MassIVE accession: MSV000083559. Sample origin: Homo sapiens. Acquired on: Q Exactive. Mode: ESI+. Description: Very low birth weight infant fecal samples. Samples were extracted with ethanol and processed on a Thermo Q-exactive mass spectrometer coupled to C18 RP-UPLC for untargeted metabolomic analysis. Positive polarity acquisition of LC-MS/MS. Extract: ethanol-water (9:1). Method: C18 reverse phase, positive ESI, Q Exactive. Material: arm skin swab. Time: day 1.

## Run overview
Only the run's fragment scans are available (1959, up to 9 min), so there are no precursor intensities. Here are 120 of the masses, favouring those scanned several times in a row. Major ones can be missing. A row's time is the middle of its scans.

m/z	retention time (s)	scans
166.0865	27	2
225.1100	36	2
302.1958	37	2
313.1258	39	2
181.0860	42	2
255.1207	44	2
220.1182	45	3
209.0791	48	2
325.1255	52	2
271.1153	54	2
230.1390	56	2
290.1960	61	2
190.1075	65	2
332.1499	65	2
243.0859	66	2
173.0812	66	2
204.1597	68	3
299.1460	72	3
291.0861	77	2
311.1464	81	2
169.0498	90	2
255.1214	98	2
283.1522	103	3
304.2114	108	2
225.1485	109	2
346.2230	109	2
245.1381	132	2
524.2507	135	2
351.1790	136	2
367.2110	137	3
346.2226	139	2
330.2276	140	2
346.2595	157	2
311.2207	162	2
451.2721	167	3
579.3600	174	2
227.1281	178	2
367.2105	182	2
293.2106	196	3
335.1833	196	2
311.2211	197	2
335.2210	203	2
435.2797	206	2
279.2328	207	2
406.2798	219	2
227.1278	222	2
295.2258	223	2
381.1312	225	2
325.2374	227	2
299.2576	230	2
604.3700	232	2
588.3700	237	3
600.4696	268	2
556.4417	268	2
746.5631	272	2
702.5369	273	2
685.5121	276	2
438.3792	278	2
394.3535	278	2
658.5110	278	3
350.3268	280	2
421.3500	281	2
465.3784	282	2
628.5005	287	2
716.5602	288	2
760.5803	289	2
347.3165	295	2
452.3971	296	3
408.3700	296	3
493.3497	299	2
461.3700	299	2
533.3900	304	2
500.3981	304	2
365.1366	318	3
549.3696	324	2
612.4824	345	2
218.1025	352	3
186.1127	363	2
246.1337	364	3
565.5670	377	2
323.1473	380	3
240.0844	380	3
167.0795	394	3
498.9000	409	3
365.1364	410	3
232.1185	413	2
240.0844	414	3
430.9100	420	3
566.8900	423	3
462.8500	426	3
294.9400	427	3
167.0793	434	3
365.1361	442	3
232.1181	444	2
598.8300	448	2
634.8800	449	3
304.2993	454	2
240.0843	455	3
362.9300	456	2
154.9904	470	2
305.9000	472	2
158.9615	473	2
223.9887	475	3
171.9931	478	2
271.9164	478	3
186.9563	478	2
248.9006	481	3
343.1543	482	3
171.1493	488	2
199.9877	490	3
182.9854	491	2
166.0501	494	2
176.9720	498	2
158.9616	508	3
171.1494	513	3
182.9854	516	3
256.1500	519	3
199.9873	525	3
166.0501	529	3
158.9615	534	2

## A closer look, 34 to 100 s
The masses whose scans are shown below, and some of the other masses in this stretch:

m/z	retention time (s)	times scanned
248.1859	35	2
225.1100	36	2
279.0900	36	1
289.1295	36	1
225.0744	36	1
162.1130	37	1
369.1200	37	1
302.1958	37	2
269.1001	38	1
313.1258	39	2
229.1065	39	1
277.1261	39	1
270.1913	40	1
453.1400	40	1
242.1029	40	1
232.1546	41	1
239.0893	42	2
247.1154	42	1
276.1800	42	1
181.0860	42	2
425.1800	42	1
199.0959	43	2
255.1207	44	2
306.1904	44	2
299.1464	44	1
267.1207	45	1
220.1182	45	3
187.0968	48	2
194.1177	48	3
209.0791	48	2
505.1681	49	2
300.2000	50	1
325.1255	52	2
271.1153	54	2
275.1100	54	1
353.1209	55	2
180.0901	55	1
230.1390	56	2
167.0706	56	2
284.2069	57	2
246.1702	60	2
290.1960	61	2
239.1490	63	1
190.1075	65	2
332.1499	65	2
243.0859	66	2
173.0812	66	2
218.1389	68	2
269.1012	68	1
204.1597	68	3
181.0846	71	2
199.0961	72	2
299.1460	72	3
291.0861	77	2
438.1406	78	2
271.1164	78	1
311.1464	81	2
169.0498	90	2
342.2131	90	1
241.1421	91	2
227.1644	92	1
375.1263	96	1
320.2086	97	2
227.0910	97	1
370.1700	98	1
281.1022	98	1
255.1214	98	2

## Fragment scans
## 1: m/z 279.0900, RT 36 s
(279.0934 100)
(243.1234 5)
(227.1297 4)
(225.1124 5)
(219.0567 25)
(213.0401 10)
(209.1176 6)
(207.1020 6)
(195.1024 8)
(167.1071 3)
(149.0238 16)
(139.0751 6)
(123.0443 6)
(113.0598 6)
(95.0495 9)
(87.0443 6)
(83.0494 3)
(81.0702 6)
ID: By mass alone: 123.0443 C7H7O2+, 95.0495 C6H7O+, 87.0443 C4H7O2+, 83.0494 C5H7O+, 81.0702 C6H9+. No confident formula. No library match.

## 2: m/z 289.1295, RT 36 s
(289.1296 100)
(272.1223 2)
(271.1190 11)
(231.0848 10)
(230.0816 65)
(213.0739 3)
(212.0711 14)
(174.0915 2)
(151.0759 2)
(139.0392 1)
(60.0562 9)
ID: Tentative composition C14H17N4O3+.
Peak assignments:
- 212.0711 = C13H10NO2+
- 230.0816 = C13H12NO3+
- 271.1190 = C14H15N4O2+
- 289.1296 = precursor

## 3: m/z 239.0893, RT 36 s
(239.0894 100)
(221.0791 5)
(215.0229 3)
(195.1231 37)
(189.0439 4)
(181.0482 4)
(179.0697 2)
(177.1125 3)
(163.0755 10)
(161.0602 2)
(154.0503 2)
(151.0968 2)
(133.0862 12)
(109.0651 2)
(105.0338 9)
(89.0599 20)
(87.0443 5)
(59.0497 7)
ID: Tentative composition C10H16NaO5+. This scan alone may not settle the call.
Peak assignments:
- 59.0497 = C3H7O+
- 87.0443 = C4H7O2+
- 89.0599 = C4H9O2+
- 105.0338 = C7H5O+
- 109.0651 = C7H9O+
- 133.0862 = C6H13O3+
- 151.0968 = C6H15O4+
- 161.0602 = C10H9O2+
- 163.0755 = C10H11O2+
- 179.0697 = C10H11O3+
- 181.0482 = C7H10NaO4+
- 221.0791 = C10H14NaO4+
- 239.0894 = precursor

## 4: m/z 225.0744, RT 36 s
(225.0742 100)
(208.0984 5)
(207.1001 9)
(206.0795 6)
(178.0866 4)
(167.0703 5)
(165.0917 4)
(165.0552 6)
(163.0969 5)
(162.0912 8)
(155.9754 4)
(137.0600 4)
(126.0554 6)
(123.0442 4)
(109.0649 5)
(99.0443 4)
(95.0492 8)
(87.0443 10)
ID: By mass alone: 99.0443 C5H7O2+, 87.0443 C4H7O2+. No confident formula. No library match.

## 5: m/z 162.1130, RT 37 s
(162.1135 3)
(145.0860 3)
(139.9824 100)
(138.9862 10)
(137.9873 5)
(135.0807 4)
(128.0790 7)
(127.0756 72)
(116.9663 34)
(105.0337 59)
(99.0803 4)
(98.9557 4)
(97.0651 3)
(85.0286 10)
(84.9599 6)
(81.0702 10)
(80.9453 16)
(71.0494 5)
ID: Likely formula C7H12O3 ([M+NH4]+, ion C7H16NO3+). Some main peaks are unassigned, so the spectrum may be mixed.

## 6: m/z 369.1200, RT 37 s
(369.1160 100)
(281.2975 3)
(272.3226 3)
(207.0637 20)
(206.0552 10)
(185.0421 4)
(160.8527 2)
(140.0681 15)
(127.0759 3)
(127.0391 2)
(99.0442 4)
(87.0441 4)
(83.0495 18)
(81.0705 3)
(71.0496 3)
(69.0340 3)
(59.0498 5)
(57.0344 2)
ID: By mass alone: 127.0759 C7H11O2+, 87.0441 C4H7O2+, 83.0495 C5H7O+, 81.0705 C6H9+, 71.0496 C4H7O+, 69.0340 C4H5O+, 59.0498 C3H7O+, 57.0344 C3H5O+. No confident formula. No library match.

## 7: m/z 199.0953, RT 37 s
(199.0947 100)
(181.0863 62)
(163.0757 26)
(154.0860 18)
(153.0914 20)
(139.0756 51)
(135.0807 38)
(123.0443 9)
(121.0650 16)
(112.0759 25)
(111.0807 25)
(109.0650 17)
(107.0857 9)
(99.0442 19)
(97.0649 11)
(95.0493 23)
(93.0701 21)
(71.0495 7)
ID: By mass alone: 123.0443 C7H7O2+, 121.0650 C8H9O+, 111.0807 C7H11O+, 109.0650 C7H9O+, 107.0857 C8H11+, 93.0701 C7H9+, 71.0495 C4H7O+. No confident formula. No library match.

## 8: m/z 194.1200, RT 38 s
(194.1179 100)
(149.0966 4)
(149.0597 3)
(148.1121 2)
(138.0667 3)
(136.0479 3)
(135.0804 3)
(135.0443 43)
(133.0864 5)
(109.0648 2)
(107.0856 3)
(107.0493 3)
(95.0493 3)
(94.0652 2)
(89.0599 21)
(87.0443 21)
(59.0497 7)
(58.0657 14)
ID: Likely formula C11H15NO2 ([M+H]+, ion C11H16NO2+).
Peak assignments:
- 58.0657 = C3H8N+
- 59.0497 = C3H7O+
- 87.0443 = C4H7O2+
- 94.0652 = C6H8N+
- 95.0493 = C6H7O+
- 107.0493 = C7H7O+
- 107.0856 = C8H11+
- 109.0648 = C7H9O+
- 135.0443 = C8H7O2+
- 135.0804 = C9H11O+
- 148.1121 = C10H14N+
- 149.0597 = C9H9O2+
- 149.0966 = C10H13O+
- 194.1179 = precursor

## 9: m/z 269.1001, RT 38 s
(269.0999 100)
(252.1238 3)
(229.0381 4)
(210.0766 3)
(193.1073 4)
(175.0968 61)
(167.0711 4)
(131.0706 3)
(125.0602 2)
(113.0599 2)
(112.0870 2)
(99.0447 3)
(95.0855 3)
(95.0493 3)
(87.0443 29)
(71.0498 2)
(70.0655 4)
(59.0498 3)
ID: Likely formula C11H18O6 ([M+Na]+, ion C11H18NaO6+). This scan alone may not settle the call.
Peak assignments:
- 59.0498 = C3H7O+
- 87.0443 = C4H7O2+
- 95.0493 = C6H7O+
- 95.0855 = C7H11+
- 99.0447 = C5H7O2+
- 131.0706 = C6H11O3+
- 167.0711 = C9H11O3+
- 175.0968 = C8H15O4+
- 193.1073 = C8H17O5+
- 269.0999 = precursor

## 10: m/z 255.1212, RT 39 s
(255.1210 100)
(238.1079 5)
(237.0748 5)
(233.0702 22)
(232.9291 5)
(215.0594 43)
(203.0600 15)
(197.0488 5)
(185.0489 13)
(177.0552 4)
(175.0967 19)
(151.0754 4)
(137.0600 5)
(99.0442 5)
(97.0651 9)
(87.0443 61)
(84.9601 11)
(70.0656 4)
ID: Tentative composition C11H20NaO5+.

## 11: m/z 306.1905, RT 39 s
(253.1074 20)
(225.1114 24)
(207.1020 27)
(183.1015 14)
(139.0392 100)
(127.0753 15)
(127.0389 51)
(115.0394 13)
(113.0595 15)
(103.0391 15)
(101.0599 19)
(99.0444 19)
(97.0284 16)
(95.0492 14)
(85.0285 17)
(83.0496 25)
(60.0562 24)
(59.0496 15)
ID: Tentative composition C14H28NO6+. This scan alone may not settle the call.
Peak assignments:
- 59.0496 = C3H7O+
- 83.0496 = C5H7O+
- 85.0285 = C4H5O2+
- 95.0492 = C6H7O+
- 97.0284 = C5H5O2+
- 99.0444 = C5H7O2+
- 101.0599 = C5H9O2+
- 103.0391 = C4H7O3+
- 113.0595 = C6H9O2+
- 115.0394 = C5H7O3+
- 127.0389 = C6H7O3+
- 127.0753 = C7H11O2+
- 139.0392 = C7H7O3+
- 207.1020 = C12H15O3+
- 225.1114 = C12H17O4+

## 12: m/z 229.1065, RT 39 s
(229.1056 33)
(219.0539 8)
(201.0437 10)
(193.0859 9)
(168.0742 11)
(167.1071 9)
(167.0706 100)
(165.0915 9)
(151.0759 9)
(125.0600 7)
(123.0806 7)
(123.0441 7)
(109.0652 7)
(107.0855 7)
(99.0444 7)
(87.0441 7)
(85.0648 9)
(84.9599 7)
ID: Likely formula C11H16O5 ([M+H]+, ion C11H17O5+). This scan alone may not settle the call.
Peak assignments:
- 85.0648 = C5H9O+
- 87.0441 = C4H7O2+
- 99.0444 = C5H7O2+
- 107.0855 = C8H11+
- 109.0652 = C7H9O+
- 123.0441 = C7H7O2+
- 125.0600 = C7H9O2+
- 151.0759 = C9H11O2+
- 165.0915 = C10H13O2+
- 167.0706 = C9H11O3+
- 167.1071 = C10H15O2+
- 193.0859 = C11H13O3+
- 229.1056 = precursor

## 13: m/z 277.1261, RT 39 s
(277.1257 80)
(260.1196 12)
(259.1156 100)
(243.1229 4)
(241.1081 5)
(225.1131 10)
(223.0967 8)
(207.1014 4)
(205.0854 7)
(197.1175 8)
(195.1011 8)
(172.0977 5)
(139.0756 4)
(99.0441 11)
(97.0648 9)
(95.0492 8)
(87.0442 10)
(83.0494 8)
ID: Likely formula C10H22O7 ([M+Na]+, ion C10H22NaO7+). This scan alone may not settle the call.
Peak assignments:
- 83.0494 = C5H7O+
- 87.0442 = C4H7O2+
- 95.0492 = C6H7O+
- 97.0648 = C6H9O+
- 99.0441 = C5H7O2+
- 139.0756 = C8H11O2+
- 259.1156 = C10H20NaO6+
- 277.1257 = precursor

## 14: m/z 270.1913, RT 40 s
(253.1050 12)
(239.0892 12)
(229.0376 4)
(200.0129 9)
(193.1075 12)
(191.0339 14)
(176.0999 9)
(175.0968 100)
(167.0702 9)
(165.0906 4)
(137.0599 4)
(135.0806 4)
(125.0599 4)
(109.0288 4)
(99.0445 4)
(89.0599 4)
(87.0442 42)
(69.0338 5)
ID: Tentative composition C11H28NO6+.
Peak assignments:
- 69.0338 = C4H5O+
- 87.0442 = C4H7O2+
- 89.0599 = C4H9O2+
- 99.0445 = C5H7O2+
- 109.0288 = C6H5O2+
- 125.0599 = C7H9O2+
- 135.0806 = C9H11O+
- 137.0599 = C8H9O2+
- 175.0968 = C8H15O4+
- 193.1075 = C8H17O5+

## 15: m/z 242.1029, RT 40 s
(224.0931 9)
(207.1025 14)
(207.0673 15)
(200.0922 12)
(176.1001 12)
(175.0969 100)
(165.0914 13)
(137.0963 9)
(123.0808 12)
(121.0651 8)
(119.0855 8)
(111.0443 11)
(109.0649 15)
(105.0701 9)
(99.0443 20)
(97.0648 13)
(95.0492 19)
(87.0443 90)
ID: Tentative composition C11H16NO5+. This scan alone may not settle the call.
Peak assignments:
- 87.0443 = C4H7O2+
- 95.0492 = C6H7O+
- 97.0648 = C6H9O+
- 99.0443 = C5H7O2+
- 105.0701 = C8H9+
- 109.0649 = C7H9O+
- 111.0443 = C6H7O2+
- 119.0855 = C9H11+
- 121.0651 = C8H9O+
- 137.0963 = C9H13O+
- 165.0914 = C10H13O2+
- 175.0969 = C8H15O4+
- 200.0922 = C9H14NO4+
- 224.0931 = C11H14NO4+

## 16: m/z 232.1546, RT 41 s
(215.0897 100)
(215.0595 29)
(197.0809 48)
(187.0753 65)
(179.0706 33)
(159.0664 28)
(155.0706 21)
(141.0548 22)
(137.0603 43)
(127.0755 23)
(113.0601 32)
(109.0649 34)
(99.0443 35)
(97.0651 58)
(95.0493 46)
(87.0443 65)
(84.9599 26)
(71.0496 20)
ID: Likely formula C11H18O4 ([M+NH4]+, ion C11H22NO4+).
Peak assignments:
- 71.0496 = C4H7O+
- 87.0443 = C4H7O2+
- 95.0493 = C6H7O+
- 97.0651 = C6H9O+
- 99.0443 = C5H7O2+
- 109.0649 = C7H9O+
- 113.0601 = C6H9O2+
- 127.0755 = C7H11O2+
- 137.0603 = C8H9O2+
- 155.0706 = C8H11O3+
- 159.0664 = C7H11O4+

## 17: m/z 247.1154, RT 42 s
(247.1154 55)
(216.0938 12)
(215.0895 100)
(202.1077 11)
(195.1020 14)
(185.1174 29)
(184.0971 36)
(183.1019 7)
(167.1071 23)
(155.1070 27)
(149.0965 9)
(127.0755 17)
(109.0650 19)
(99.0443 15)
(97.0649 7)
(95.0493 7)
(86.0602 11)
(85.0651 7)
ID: Tentative composition C9H20NaO6+. This scan alone may not settle the call.
Peak assignments:
- 85.0651 = C5H9O+
- 95.0493 = C6H7O+
- 97.0649 = C6H9O+
- 99.0443 = C5H7O2+
- 109.0650 = C7H9O+
- 127.0755 = C7H11O2+
- 155.1070 = C9H15O2+
- 215.0895 = C8H16NaO5+
- 247.1154 = precursor

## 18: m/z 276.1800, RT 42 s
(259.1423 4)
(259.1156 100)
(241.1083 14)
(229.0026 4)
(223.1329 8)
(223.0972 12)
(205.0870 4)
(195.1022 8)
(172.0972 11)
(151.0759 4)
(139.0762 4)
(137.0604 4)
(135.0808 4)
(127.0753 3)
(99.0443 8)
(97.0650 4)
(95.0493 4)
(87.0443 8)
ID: Tentative composition C13H26NO5+. This ion alone may not settle the call. Some main peaks are unassigned, so the spectrum may be mixed.

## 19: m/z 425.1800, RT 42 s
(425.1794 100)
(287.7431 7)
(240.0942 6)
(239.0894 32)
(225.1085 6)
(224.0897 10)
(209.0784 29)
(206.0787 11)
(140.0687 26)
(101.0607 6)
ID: Likely formula C19H30O9 ([M+Na]+, ion C19H30NaO9+). This ion alone may not settle the call.
Peak assignments:
- 101.0607 = C5H9O2+
- 209.0784 = C9H14NaO4+
- 239.0894 = C10H16NaO5+
- 425.1794 = precursor

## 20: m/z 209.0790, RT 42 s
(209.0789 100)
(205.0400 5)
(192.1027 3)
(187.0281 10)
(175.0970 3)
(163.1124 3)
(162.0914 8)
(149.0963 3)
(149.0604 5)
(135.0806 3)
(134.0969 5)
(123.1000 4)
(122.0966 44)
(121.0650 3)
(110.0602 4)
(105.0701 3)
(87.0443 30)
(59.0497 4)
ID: Ion formula C9H14NaO4+; adduct and structure open. This ion alone may not settle the call.

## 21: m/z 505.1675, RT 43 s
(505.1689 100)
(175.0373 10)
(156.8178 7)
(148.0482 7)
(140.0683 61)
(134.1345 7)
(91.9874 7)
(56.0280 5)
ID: Ion formula C23H30NaO11+; adduct and structure open. This scan alone may not settle the call.

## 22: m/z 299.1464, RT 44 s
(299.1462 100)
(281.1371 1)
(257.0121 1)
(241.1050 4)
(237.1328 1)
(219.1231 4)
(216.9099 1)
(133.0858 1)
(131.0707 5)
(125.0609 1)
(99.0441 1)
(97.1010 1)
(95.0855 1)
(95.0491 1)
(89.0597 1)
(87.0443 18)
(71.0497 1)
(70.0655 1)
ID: Tentative composition C13H24NaO6+. This scan alone may not settle the call.
Peak assignments:
- 71.0497 = C4H7O+
- 87.0443 = C4H7O2+
- 89.0597 = C4H9O2+
- 95.0491 = C6H7O+
- 97.1010 = C7H13+
- 99.0441 = C5H7O2+
- 125.0609 = C7H9O2+
- 131.0707 = C6H11O3+
- 133.0858 = C6H13O3+
- 219.1231 = C10H19O5+
- 237.1328 = C10H21O6+
- 241.1050 = C10H18NaO5+
- 281.1371 = C13H22NaO5+
- 299.1462 = precursor

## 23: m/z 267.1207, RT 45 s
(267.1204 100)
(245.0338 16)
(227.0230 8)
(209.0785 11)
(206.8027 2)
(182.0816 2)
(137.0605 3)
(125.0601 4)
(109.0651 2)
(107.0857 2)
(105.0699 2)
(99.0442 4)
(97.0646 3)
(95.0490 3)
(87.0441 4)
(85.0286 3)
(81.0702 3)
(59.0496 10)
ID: Likely formula C12H20O5 ([M+Na]+, ion C12H20NaO5+). This scan alone may not settle the call.
Peak assignments:
- 59.0496 = C3H7O+
- 81.0702 = C6H9+
- 85.0286 = C4H5O2+
- 87.0441 = C4H7O2+
- 95.0490 = C6H7O+
- 97.0646 = C6H9O+
- 99.0442 = C5H7O2+
- 105.0699 = C8H9+
- 107.0857 = C8H11+
- 109.0651 = C7H9O+
- 125.0601 = C7H9O2+
- 137.0605 = C8H9O2+
- 209.0785 = C9H14NaO4+
- 267.1204 = precursor

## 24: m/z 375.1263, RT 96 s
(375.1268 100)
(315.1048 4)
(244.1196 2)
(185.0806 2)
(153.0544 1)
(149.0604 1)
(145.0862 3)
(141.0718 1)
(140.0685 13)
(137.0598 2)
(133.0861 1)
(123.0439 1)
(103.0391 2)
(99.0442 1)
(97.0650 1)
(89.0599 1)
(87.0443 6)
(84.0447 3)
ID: Tentative composition C14H24NaO10+. This scan alone may not settle the call.
Peak assignments:
- 87.0443 = C4H7O2+
- 89.0599 = C4H9O2+
- 97.0650 = C6H9O+
- 99.0442 = C5H7O2+
- 103.0391 = C4H7O3+
- 123.0439 = C7H7O2+
- 133.0861 = C6H13O3+
- 137.0598 = C8H9O2+
- 145.0862 = C7H13O3+
- 149.0604 = C9H9O2+
- 153.0544 = C8H9O3+
- 185.0806 = C9H13O4+
- 315.1048 = C12H20NaO8+
- 375.1268 = precursor

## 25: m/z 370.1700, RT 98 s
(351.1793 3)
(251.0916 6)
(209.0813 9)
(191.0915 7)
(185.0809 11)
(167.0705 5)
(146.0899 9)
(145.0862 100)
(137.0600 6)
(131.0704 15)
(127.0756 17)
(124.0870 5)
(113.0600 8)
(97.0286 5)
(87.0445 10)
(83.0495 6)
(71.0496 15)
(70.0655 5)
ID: Likely formula C14H24O10 ([M+NH4]+, ion C14H28NO10+). This scan alone may not settle the call.
Peak assignments:
- 71.0496 = C4H7O+
- 83.0495 = C5H7O+
- 87.0445 = C4H7O2+
- 97.0286 = C5H5O2+
- 113.0600 = C6H9O2+
- 127.0756 = C7H11O2+
- 131.0704 = C6H11O3+
- 137.0600 = C8H9O2+
- 145.0862 = C7H13O3+
- 167.0705 = C9H11O3+
- 185.0809 = C9H13O4+
- 191.0915 = C8H15O5+
- 209.0813 = C11H13O4+
- 251.0916 = C13H15O5+

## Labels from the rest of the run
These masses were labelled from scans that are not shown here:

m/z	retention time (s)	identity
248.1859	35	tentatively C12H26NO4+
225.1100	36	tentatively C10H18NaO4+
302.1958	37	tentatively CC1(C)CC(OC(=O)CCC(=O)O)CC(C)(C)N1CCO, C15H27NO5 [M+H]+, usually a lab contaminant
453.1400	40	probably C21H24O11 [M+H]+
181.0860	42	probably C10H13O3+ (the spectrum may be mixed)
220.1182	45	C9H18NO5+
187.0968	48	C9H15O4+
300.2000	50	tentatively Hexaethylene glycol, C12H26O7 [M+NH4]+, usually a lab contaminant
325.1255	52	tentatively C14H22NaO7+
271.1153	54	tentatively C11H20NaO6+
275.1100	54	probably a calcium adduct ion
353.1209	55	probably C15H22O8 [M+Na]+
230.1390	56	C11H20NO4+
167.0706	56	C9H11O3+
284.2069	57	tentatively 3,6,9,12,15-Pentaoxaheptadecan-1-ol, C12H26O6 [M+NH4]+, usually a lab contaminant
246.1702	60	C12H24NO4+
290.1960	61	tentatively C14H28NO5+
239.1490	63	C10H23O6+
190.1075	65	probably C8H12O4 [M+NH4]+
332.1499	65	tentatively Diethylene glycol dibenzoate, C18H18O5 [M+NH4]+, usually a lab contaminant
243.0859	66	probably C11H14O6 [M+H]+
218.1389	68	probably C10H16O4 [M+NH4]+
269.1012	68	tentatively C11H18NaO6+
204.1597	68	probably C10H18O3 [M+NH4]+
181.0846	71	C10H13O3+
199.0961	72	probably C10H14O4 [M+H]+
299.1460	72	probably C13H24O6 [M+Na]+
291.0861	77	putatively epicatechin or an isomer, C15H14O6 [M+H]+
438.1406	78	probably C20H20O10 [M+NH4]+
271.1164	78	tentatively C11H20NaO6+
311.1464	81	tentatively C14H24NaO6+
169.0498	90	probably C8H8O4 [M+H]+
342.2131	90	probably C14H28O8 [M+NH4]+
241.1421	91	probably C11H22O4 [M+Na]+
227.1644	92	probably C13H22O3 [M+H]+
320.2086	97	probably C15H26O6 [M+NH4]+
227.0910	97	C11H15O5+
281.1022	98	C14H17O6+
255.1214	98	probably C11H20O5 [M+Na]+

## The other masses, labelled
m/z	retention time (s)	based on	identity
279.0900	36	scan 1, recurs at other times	unknown (perhaps background, or a peak's tail)
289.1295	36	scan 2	tentatively C14H17N4O3+
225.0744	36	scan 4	unknown
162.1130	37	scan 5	probably C7H12O3 [M+NH4]+ (the spectrum may be mixed)
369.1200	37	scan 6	unknown
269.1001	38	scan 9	probably C11H18O6 [M+Na]+
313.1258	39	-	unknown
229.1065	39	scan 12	probably C11H16O5 [M+H]+
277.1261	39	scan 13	probably C10H22O7 [M+Na]+
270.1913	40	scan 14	tentatively C11H28NO6+
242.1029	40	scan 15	tentatively C11H16NO5+
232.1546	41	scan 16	probably C11H18O4 [M+NH4]+
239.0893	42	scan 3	tentatively C10H16NaO5+
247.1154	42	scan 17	tentatively C9H20NaO6+
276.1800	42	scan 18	tentatively C13H26NO5+ (the spectrum may be mixed)
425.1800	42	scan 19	probably C19H30O9 [M+Na]+
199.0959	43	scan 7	unknown
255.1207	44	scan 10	tentatively C11H20NaO5+
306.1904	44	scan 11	tentatively C14H28NO6+
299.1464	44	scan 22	tentatively C13H24NaO6+
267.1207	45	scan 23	probably C12H20O5 [M+Na]+
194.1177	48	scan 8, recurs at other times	probably C11H15NO2 [M+H]+ (perhaps background, or a peak's tail)
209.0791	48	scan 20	probably C9H14NaO4+
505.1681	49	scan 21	probably C23H30NaO11+
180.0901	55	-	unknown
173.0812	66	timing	probably [M+H]+ of the molecule that gives 190.1075 (C8H12O4)
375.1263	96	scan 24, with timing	probably [M+Na]+ of the molecule that gives 370.1700 (C14H24O10)
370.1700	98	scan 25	probably C14H24O10 [M+NH4]+

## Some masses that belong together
- At 65 s, 2 masses probably come from one molecule, C8H12O4: 190.1075 [M+NH4]+ and 173.0812 [M+H]+.
- At 98 s, 2 masses probably come from one molecule, C14H24O10: 370.1700 [M+NH4]+ and 375.1263 [M+Na]+.